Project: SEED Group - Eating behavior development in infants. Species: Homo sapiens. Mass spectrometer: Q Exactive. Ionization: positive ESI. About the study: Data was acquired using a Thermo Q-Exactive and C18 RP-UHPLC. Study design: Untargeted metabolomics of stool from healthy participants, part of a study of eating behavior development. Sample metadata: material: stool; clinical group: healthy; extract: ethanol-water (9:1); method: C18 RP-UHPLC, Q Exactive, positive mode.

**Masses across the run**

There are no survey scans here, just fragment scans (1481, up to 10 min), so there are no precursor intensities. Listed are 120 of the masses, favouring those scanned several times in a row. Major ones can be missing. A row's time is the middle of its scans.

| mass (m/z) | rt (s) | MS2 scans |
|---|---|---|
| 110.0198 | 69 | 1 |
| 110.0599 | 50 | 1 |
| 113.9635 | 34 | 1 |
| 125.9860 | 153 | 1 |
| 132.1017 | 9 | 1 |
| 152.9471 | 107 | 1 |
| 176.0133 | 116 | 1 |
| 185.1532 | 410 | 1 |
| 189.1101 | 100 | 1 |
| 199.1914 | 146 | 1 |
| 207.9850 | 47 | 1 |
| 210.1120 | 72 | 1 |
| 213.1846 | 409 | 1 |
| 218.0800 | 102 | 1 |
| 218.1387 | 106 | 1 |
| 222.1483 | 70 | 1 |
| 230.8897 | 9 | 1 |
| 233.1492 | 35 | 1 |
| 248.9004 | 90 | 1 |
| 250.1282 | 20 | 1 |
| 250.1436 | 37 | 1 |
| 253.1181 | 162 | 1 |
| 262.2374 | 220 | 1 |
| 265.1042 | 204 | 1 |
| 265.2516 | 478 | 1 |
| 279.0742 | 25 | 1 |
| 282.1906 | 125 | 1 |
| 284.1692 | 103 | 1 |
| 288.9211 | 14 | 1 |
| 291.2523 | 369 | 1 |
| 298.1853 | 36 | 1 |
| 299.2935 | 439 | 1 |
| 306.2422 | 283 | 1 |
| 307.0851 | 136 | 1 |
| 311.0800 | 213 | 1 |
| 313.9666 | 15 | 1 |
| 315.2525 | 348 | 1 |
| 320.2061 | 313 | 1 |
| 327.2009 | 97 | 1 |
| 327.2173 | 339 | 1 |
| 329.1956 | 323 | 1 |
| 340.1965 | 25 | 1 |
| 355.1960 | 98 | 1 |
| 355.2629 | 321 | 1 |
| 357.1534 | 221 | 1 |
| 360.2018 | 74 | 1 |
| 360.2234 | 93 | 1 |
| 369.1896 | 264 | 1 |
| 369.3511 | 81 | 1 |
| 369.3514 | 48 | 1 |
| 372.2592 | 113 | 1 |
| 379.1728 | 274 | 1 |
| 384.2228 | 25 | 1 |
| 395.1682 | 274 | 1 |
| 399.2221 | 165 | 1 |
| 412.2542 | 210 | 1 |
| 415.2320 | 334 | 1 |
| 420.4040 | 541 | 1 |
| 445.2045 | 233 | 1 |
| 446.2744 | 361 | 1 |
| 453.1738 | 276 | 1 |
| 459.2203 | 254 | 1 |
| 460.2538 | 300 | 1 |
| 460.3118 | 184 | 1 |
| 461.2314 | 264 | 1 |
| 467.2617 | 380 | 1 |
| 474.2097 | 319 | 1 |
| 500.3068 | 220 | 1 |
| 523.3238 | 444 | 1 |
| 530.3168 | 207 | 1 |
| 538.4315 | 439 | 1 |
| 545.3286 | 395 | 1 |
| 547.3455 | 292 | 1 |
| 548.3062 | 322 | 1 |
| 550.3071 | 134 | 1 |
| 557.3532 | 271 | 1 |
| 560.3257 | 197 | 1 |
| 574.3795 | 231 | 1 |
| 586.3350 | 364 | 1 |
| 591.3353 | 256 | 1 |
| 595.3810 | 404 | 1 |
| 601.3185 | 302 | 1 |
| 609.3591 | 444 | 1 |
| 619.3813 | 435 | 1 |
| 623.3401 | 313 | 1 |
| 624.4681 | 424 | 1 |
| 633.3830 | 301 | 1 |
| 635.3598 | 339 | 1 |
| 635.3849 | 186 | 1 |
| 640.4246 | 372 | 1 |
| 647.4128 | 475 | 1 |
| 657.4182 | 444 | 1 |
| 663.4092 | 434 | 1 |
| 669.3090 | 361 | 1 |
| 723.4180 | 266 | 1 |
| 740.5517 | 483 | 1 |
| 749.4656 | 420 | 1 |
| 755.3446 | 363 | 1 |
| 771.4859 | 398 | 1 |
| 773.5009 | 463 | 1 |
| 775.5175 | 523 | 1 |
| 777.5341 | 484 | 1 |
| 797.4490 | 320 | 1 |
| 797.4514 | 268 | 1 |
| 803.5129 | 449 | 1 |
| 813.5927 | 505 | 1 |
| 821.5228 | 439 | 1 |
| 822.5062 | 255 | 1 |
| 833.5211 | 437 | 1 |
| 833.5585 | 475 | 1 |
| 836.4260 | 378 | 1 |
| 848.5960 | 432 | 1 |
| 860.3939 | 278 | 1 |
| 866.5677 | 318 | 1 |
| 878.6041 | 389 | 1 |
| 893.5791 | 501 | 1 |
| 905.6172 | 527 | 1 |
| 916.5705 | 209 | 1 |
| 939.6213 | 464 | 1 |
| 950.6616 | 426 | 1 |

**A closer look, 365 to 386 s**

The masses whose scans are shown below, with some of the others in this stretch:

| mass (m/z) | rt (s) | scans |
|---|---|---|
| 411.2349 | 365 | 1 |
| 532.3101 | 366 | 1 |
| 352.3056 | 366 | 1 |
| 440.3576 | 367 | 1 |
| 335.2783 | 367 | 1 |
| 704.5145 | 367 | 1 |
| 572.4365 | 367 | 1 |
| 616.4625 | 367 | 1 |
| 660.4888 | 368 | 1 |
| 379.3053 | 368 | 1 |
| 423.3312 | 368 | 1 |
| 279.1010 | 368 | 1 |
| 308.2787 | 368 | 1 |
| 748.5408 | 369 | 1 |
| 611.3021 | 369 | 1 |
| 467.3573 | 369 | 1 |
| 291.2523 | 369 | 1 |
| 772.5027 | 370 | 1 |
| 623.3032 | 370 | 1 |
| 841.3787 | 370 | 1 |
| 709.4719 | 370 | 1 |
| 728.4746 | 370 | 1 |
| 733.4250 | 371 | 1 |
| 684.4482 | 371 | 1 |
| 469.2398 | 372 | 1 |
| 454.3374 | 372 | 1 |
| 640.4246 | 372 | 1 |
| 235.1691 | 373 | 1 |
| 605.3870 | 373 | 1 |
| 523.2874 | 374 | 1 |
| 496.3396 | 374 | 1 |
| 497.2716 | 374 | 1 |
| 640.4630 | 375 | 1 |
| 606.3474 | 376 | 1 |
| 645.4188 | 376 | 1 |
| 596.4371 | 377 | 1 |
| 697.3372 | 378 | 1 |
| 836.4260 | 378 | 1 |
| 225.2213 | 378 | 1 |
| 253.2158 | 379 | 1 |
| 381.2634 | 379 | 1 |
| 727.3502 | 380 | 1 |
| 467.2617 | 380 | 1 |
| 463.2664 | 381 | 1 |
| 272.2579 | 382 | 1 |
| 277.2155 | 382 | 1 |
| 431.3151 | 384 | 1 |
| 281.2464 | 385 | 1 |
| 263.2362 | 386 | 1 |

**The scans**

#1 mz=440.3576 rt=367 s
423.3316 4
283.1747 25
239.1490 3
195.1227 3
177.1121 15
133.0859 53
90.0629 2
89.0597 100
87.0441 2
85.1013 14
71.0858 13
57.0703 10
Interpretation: [M+NH4]+ of C22H46O7; a weak lead is CCCCCCCCCCOCCOCCOCCOCCOCCOCCO or something close to it.
Peaks: 423.3316 C22H47O7+ (NH3 lost); 283.1747 C12H27O7+; 177.1121 C8H17O4+; 89.0597 C4H9O2+; 85.1013 C6H13+; 71.0858 C5H11+; 57.0703 C4H9+

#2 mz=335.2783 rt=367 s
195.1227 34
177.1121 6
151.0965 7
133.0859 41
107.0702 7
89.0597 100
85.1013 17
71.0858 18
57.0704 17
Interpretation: [M+H]+ of C18H38O5; a weak lead is 2-[2-[2-(2-decoxyethoxy)ethoxy]ethoxy]ethanol, CCCCCCCCCCOCCOCCOCCOCCO or something close to it. Class: Organooxygen compounds.
Peaks: 195.1227 C8H19O5+; 151.0965 C6H15O4+; 107.0702 C4H11O3+; 85.1013 C6H13+; 71.0858 C5H11+; 57.0704 C4H9+

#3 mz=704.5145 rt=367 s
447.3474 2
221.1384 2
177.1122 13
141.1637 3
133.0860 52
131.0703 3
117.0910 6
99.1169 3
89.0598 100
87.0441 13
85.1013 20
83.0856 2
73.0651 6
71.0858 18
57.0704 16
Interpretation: [M+NH4]+ of C34H70O13; a weak lead is CCCCCCCCCCOCCOCCOCCOCCOCCOCCOCCOCCOCCOCCOCCOCCO or something close to it.
Peaks: 177.1122 C8H17O4+; 117.0910 C6H13O2+; 89.0598 C4H9O2+; 87.0441 C4H7O2+; 85.1013 C6H13+; 73.0651 C4H9O+; 71.0858 C5H11+; 57.0704 C4H9+

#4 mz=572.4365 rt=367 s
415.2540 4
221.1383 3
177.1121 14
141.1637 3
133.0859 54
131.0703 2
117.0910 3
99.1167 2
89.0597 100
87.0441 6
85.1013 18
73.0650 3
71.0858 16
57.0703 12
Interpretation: [M+NH4]+ of C28H58O10; a weak lead is CCCCCCCCCCOCCOCCOCCOCCOCCOCCOCCOCCOCCO or something close to it.
Peaks: 177.1121 C8H17O4+; 89.0597 C4H9O2+; 87.0441 C4H7O2+; 85.1013 C6H13+; 71.0858 C5H11+; 57.0703 C4H9+

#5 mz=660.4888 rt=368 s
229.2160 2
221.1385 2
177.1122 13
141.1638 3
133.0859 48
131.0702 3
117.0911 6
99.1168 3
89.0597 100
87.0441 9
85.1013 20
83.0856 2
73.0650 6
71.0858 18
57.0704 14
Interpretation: [M+NH4]+ of C32H66O12; a weak lead is CCCCCCCCCCOCCOCCOCCOCCOCCOCCOCCOCCOCCOCCOCCO or something close to it.
Peaks: 177.1122 C8H17O4+; 117.0911 C6H13O2+; 89.0597 C4H9O2+; 87.0441 C4H7O2+; 85.1013 C6H13+; 73.0650 C4H9O+; 71.0858 C5H11+; 57.0704 C4H9+

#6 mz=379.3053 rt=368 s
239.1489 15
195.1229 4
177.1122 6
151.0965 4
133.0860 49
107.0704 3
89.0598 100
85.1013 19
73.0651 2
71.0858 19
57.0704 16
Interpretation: [M+H]+ of C20H42O6; a weak lead is 2-[2-[2-[2-(2-decoxyethoxy)ethoxy]ethoxy]ethoxy]ethanol, CCCCCCCCCCOCCOCCOCCOCCOCCO or something close to it.
Peaks: 239.1489 C10H23O6+; 177.1122 C8H17O4+; 151.0965 C6H15O4+; 89.0598 C4H9O2+; 85.1013 C6H13+; 71.0858 C5H11+; 57.0704 C4H9+

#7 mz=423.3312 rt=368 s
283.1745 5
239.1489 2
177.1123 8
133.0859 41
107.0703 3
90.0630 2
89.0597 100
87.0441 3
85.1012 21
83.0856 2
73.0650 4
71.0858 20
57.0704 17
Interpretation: Comes out with scan 1, and the two masses fit one molecule, C22H46O7, as [M+NH4]+ there and [M+H]+ here. [M+H]+ of C22H46O7; a weak lead is CCCCCCCCCCOCCOCCOCCOCCOCCOCCO or something close to it.
Peaks: 283.1745 C12H27O7+; 177.1123 C8H17O4+; 89.0597 C4H9O2+; 85.1012 C6H13+; 71.0858 C5H11+; 57.0704 C4H9+

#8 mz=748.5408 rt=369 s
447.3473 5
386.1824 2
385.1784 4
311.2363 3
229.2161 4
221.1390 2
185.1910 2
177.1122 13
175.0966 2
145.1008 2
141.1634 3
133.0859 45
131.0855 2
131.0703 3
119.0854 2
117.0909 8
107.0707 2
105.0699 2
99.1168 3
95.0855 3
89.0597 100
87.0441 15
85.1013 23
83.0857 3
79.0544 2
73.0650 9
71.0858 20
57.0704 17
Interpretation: [M+NH4]+ of C36H74O14; a weak lead is CCCCCCCCCCOCCOCCOCCOCCOCCOCCOCCOCCOCCOCCOCCOCCOCCO or something close to it.
Peaks: 229.2161 C14H29O2+; 177.1122 C8H17O4+; 117.0909 C6H13O2+; 89.0597 C4H9O2+; 87.0441 C4H7O2+; 85.1013 C6H13+; 73.0650 C4H9O+; 71.0858 C5H11+; 57.0704 C4H9+

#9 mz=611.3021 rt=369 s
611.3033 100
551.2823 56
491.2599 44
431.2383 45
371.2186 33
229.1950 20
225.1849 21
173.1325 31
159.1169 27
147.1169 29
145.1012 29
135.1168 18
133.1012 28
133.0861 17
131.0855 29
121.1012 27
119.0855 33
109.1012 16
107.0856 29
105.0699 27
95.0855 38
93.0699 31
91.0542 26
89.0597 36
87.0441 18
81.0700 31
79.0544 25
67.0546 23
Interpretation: Losses from the precursor: C2H4O2 to 551.2823, C6H12O6 to 431.2383. By mass alone: 173.1325 C13H17+, 159.1169 C12H15+, 147.1169 C11H15+, 145.1012 C11H13+, 135.1168 C10H15+, 131.0855 C10H11+, 121.1012 C9H13+, 119.0855 C9H11+, 109.1012 C8H13+, 107.0856 C8H11+, 105.0699 C8H9+, 95.0855 C7H11+, 93.0699 C7H9+, 91.0542 C7H7+, 89.0597 C4H9O2+, 87.0441 C4H7O2+, 81.0700 C6H9+, 79.0544 C6H7+, 67.0546 C5H7+. Often a marker: 91.0542 (benzyl or tropylium), 89.0597 (polyethylene glycol unit); isomers are possible. Formula candidates: C29H48NaO12+ 0.17. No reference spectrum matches.

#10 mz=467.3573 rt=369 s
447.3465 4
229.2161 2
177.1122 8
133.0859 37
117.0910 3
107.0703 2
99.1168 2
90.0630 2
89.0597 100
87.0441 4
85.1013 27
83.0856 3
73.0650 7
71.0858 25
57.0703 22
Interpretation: [M+H]+ of C24H50O8; a weak lead is CCCCCCCCCCOCCOCCOCCOCCOCCOCCOCCO or something close to it. Class: Organooxygen compounds.
Peaks: 177.1122 C8H17O4+; 89.0597 C4H9O2+; 85.1013 C6H13+; 73.0650 C4H9O+; 71.0858 C5H11+; 57.0703 C4H9+

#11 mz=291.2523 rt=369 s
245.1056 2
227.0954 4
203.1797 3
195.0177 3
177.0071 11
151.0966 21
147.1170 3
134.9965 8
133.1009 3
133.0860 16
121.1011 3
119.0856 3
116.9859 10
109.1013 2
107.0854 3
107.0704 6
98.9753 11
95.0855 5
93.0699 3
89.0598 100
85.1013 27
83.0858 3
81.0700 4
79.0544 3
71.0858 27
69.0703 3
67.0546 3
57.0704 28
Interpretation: [M+H]+ of C16H34O4; a weak lead is 2-[2-(2-decoxyethoxy)ethoxy]ethanol, CCCCCCCCCCOCCOCCOCCO or something close to it. Class: Organooxygen compounds.
Peaks: 151.0966 C6H15O4+; 107.0704 C4H11O3+; 95.0855 C7H11+; 85.1013 C6H13+; 81.0700 C6H9+; 71.0858 C5H11+; 57.0704 C4H9+

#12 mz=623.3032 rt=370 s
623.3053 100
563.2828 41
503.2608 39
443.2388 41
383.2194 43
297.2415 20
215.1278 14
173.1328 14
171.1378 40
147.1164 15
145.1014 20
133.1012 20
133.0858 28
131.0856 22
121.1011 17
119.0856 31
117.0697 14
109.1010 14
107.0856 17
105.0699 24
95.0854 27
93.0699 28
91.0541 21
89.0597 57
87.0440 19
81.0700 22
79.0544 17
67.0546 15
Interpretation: Losses from the precursor: C2H4O2 to 563.2828, C6H12O6 to 443.2388. By mass alone: 173.1328 C13H17+, 147.1164 C11H15+, 145.1014 C11H13+, 131.0856 C10H11+, 121.1011 C9H13+, 119.0856 C9H11+, 117.0697 C9H9+, 109.1010 C8H13+, 107.0856 C8H11+, 105.0699 C8H9+, 95.0854 C7H11+, 93.0699 C7H9+, 91.0541 C7H7+, 89.0597 C4H9O2+, 87.0440 C4H7O2+, 81.0700 C6H9+, 79.0544 C6H7+, 67.0546 C5H7+. Often a marker: 91.0541 (benzyl or tropylium), 89.0597 (polyethylene glycol unit); isomers are possible. Formula candidates: C30H48NaO12+ 0.19. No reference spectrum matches.

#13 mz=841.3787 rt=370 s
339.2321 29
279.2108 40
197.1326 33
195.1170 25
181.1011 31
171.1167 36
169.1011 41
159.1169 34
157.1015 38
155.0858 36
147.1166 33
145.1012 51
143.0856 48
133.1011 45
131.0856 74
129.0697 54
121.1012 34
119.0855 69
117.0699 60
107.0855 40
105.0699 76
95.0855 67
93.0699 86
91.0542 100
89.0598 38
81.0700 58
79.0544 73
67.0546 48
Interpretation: By mass alone: 171.1167 C13H15+, 169.1011 C13H13+, 159.1169 C12H15+, 157.1015 C12H13+, 155.0858 C12H11+, 147.1166 C11H15+, 145.1012 C11H13+, 143.0856 C11H11+, 131.0856 C10H11+, 129.0697 C10H9+, 121.1012 C9H13+, 119.0855 C9H11+, 117.0699 C9H9+, 107.0855 C8H11+, 105.0699 C8H9+, 95.0855 C7H11+, 93.0699 C7H9+, 91.0542 C7H7+, 89.0598 C4H9O2+, 81.0700 C6H9+, 79.0544 C6H7+, 67.0546 C5H7+. Often a marker: 91.0542 (benzyl or tropylium), 89.0598 (polyethylene glycol unit); isomers are possible. No confident formula. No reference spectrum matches.

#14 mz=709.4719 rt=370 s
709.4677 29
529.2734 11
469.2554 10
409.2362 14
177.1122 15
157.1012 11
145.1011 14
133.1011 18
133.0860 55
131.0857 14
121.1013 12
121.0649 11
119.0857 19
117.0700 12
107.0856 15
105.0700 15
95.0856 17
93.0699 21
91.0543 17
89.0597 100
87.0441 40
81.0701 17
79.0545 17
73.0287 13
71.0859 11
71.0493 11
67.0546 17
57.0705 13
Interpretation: Appears at about the same time as scan 3, and together they fit one molecule, C34H70O13, as [M+NH4]+ there and [M+Na]+ here. So this ion is probably C34H70NaO13+.
Peaks: 709.4677 C34H70NaO13+ precursor; 177.1122 C8H17O4+; 157.1012 C12H13+; 145.1011 C11H13+; 131.0857 C10H11+; 121.1013 C9H13+; 121.0649 C8H9O+; 119.0857 C9H11+; 117.0700 C9H9+; 107.0856 C8H11+; 105.0700 C8H9+; 95.0856 C7H11+; 93.0699 C7H9+; 91.0543 C7H7+; 89.0597 C4H9O2+; 87.0441 C4H7O2+; 81.0701 C6H9+; 79.0545 C6H7+; 73.0287 C3H5O2+; 71.0859 C5H11+; 71.0493 C4H7O+; 67.0546 C5H7+; 57.0705 C4H9+

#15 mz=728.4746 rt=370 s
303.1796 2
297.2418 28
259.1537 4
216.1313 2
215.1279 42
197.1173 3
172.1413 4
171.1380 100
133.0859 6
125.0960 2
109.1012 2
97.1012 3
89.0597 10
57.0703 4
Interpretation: Ion formula probably C33H71NNaO14+. Another ion of the same compound would help confirm this.
Peaks: 297.2418 C18H33O3+; 259.1537 C13H23O5+; 215.1279 C11H19O4+; 171.1380 C10H19O2+; 89.0597 C4H9O2+

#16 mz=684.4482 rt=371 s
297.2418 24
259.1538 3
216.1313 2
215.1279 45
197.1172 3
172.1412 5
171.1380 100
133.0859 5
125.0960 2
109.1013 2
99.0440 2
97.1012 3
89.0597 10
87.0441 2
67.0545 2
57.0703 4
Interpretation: By mass alone: 89.0597 C4H9O2+. Formula candidates: C40H62NO8+ 0.14. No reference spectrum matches.

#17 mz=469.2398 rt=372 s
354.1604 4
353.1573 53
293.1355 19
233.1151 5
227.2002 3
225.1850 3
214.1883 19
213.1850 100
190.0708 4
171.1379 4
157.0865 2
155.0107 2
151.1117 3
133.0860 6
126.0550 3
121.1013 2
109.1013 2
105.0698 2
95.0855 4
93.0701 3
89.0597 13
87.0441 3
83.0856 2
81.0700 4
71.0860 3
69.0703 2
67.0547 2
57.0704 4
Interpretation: Ion C22H38NaO9+, likely [M+Na]+ of C22H38O9; structure open. A better scan would help confirm this.
Peaks: 353.1573 C16H26NaO7+; 293.1355 C14H22NaO5+; 233.1151 C12H18NaO3+; 213.1850 C13H25O2+; 95.0855 C7H11+; 89.0597 C4H9O2+; 81.0700 C6H9+; 57.0704 C4H9+

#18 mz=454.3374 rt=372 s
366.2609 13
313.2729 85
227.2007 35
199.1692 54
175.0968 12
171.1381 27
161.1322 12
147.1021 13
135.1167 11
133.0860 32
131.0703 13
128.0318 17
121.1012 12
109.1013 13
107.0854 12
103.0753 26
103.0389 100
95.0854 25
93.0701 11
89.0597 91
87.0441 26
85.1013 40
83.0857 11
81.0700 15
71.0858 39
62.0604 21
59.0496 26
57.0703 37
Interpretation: Ion formula probably C22H48NO8+.
Peaks: 313.2729 C19H37O3+; 227.2007 C14H27O2+; 199.1692 C12H23O2+; 175.0968 C8H15O4+; 171.1381 C10H19O2+; 161.1322 C12H17+; 147.1021 C7H15O3+; 135.1167 C10H15+; 131.0703 C6H11O3+; 121.1012 C9H13+; 109.1013 C8H13+; 107.0854 C8H11+; 103.0753 C5H11O2+; 103.0389 C4H7O3+; 95.0854 C7H11+; 93.0701 C7H9+; 89.0597 C4H9O2+; 87.0441 C4H7O2+; 85.1013 C6H13+; 83.0857 C6H11+; 81.0700 C6H9+; 71.0858 C5H11+; 59.0496 C3H7O+; 57.0703 C4H9+

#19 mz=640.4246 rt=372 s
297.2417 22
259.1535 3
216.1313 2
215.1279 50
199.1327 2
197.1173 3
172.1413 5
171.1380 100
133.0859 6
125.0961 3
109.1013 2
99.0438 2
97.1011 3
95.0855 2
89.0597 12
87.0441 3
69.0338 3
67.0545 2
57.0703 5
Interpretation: Ion formula probably C31H62NO12+.
Peaks: 297.2417 C18H33O3+; 215.1279 C11H19O4+; 171.1380 C10H19O2+; 89.0597 C4H9O2+; 57.0703 C4H9+

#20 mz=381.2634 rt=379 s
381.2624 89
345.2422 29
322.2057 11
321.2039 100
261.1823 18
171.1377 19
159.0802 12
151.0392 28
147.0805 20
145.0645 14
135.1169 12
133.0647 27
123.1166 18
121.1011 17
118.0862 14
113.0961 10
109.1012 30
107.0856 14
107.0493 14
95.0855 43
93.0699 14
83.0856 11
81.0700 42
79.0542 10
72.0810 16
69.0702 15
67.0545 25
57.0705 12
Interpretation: Ion formula probably C22H37O5+.
Structure candidates for C22H36O5 [M+H]+, most likely first: Limaprost, CCCCC(C)CC(O)C=CC1C(O)CC(=O)C1CCCCC=CC(=O)O: 0.08; CC1C=C(CCCCCCCCCCCCC2C(=O)OC(C)C2O)C(=O)O1: 0.04; something else: 0.88
Peaks: 381.2624 C22H37O5+ precursor; 345.2422 C22H33O3+ (2 H2O lost); 171.1377 C10H19O2+; 159.0802 C11H11O+; 151.0392 C8H7O3+; 147.0805 C10H11O+; 145.0645 C10H9O+; 135.1169 C10H15+; 133.0647 C9H9O+; 123.1166 C9H15+; 121.1011 C9H13+; 113.0961 C7H13O+; 109.1012 C8H13+; 107.0856 C8H11+; 107.0493 C7H7O+; 95.0855 C7H11+; 93.0699 C7H9+; 83.0856 C6H11+; 81.0700 C6H9+; 79.0542 C6H7+; 69.0702 C5H9+; 67.0545 C5H7+; 57.0705 C4H9+

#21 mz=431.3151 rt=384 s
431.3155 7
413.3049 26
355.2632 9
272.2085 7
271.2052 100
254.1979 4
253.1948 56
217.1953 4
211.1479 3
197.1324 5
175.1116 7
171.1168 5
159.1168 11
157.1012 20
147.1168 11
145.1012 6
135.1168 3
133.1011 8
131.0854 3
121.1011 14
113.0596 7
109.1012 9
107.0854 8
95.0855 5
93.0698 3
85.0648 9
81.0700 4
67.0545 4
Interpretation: Level 3: related to the [M+H]+ ion of diosgenin, CC1CCC2(OC1)OC1CC3C4CC=C5CC(O)CCC5(C)C4CCC3(C)C1C2C, with +O (+15.9949 Da). That gives C27H42O4 ([M+H]+). Likely change: an extra oxygen (hydroxylated or oxidized form). The formula is firmer than the structure.
Peaks: 431.3155 C27H43O4+ precursor; 271.2052 C19H27O+; 253.1948 C19H25+; 211.1479 C16H19+; 197.1324 C15H17+; 175.1116 C12H15O+; 171.1168 C13H15+; 159.1168 C12H15+; 157.1012 C12H13+; 147.1168 C11H15+; 145.1012 C11H13+; 135.1168 C10H15+; 131.0854 C10H11+; 121.1011 C9H13+; 109.1012 C8H13+; 107.0854 C8H11+; 95.0855 C7H11+; 93.0698 C7H9+; 81.0700 C6H9+

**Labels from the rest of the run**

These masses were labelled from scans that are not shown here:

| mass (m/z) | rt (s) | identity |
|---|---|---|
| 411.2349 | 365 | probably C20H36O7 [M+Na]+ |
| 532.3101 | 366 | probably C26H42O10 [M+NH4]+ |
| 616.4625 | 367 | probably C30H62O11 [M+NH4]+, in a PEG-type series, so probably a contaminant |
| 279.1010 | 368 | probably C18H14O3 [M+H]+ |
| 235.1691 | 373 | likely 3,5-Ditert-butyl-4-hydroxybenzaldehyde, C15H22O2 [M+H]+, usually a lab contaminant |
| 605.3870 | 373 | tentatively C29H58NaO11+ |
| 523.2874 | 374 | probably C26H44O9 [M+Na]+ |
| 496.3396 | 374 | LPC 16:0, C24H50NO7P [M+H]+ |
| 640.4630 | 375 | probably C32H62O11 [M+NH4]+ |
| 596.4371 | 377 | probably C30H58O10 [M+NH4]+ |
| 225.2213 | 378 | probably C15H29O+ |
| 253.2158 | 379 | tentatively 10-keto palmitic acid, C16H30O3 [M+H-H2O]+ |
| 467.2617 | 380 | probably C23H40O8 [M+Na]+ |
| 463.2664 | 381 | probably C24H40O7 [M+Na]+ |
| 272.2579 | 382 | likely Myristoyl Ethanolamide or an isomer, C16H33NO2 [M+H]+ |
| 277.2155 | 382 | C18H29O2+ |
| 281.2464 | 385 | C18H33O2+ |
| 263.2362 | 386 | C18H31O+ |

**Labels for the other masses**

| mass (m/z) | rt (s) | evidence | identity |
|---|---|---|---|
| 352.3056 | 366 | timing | probably [M+NH4]+ of the molecule that gives 335.2783 (C18H38O5), usually a lab contaminant |
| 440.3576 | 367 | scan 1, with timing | probably [M+NH4]+ of the molecule that gives 423.3312 (tentatively CCCCCCCCCCOCCOCCOCCOCCOCCOCCO or an isomer), usually a lab contaminant |
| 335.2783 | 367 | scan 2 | tentatively 2-[2-[2-(2-decoxyethoxy)ethoxy]ethoxy]ethanol or an isomer, C18H38O5 [M+H]+, usually a lab contaminant |
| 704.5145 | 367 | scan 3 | tentatively CCCCCCCCCCOCCOCCOCCOCCOCCOCCOCCOCCOCCOCCOCCOCCO or an isomer, C34H70O13 [M+NH4]+, usually a lab contaminant |
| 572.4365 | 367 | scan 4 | tentatively CCCCCCCCCCOCCOCCOCCOCCOCCOCCOCCOCCOCCO or an isomer, C28H58O10 [M+NH4]+, usually a lab contaminant |
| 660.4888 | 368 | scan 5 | tentatively CCCCCCCCCCOCCOCCOCCOCCOCCOCCOCCOCCOCCOCCOCCO or an isomer, C32H66O12 [M+NH4]+, usually a lab contaminant |
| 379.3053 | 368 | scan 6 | tentatively 2-[2-[2-[2-(2-decoxyethoxy)ethoxy]ethoxy]ethoxy]ethanol or an isomer, C20H42O6 [M+H]+, usually a lab contaminant |
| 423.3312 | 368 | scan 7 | tentatively CCCCCCCCCCOCCOCCOCCOCCOCCOCCO or an isomer, C22H46O7 [M+H]+, usually a lab contaminant |
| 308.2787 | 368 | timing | probably [M+NH4]+ of the molecule that gives 291.2523 (tentatively 2-[2-(2-decoxyethoxy)ethoxy]ethanol or an isomer), usually a lab contaminant |
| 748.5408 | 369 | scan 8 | tentatively CCCCCCCCCCOCCOCCOCCOCCOCCOCCOCCOCCOCCOCCOCCOCCOCCO or an isomer, C36H74O14 [M+NH4]+, usually a lab contaminant |
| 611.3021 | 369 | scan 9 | unknown |
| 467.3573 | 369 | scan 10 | tentatively CCCCCCCCCCOCCOCCOCCOCCOCCOCCOCCO or an isomer, C24H50O8 [M+H]+, usually a lab contaminant |
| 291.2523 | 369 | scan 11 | tentatively 2-[2-(2-decoxyethoxy)ethoxy]ethanol or an isomer, C16H34O4 [M+H]+, usually a lab contaminant |
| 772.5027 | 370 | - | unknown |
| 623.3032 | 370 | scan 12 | unknown |
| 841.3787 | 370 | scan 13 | unknown |
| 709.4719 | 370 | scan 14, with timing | probably [M+Na]+ of the molecule that gives 704.5145 (C34H70O13), usually a lab contaminant |
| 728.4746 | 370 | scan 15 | tentatively C33H71NNaO14+ |
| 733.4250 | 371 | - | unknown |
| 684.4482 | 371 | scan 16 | unknown |
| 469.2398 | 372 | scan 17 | probably C22H38O9 [M+Na]+ |
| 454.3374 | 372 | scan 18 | tentatively C22H48NO8+ |
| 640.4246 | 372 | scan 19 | tentatively C31H62NO12+ |
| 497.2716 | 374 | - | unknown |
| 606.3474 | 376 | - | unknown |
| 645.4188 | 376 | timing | probably [M+Na]+ of the molecule that gives 640.4630 (C32H62O11) |
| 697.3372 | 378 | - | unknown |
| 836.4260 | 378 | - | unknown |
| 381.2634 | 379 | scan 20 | tentatively C22H37O5+ |
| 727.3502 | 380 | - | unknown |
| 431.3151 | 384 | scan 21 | probably C27H42O4 [M+H]+ |

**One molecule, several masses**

- At 367 s, 2 masses probably come from one molecule, tentatively 2-[2-[2-(2-decoxyethoxy)ethoxy]ethoxy]ethanol or an isomer (C18H38O5), usually a lab contaminant: 335.2783 [M+H]+ and 352.3056 [M+NH4]+.
- At 367 s, 2 masses probably come from one molecule, tentatively CCCCCCCCCCOCCOCCOCCOCCOCCOCCOCCOCCOCCOCCOCCOCCO or an isomer (C34H70O13), usually a lab contaminant: 704.5145 [M+NH4]+ and 709.4719 [M+Na]+.
- At 368 s, 2 masses probably come from one molecule, tentatively CCCCCCCCCCOCCOCCOCCOCCOCCOCCO or an isomer (C22H46O7), usually a lab contaminant: 423.3312 [M+H]+ and 440.3576 [M+NH4]+.
- At 369 s, 2 masses probably come from one molecule, tentatively 2-[2-(2-decoxyethoxy)ethoxy]ethanol or an isomer (C16H34O4), usually a lab contaminant: 291.2523 [M+H]+ and 308.2787 [M+NH4]+.
- At 375 s, 2 masses probably come from one molecule, C32H62O11: 640.4630 [M+NH4]+ and 645.4188 [M+Na]+.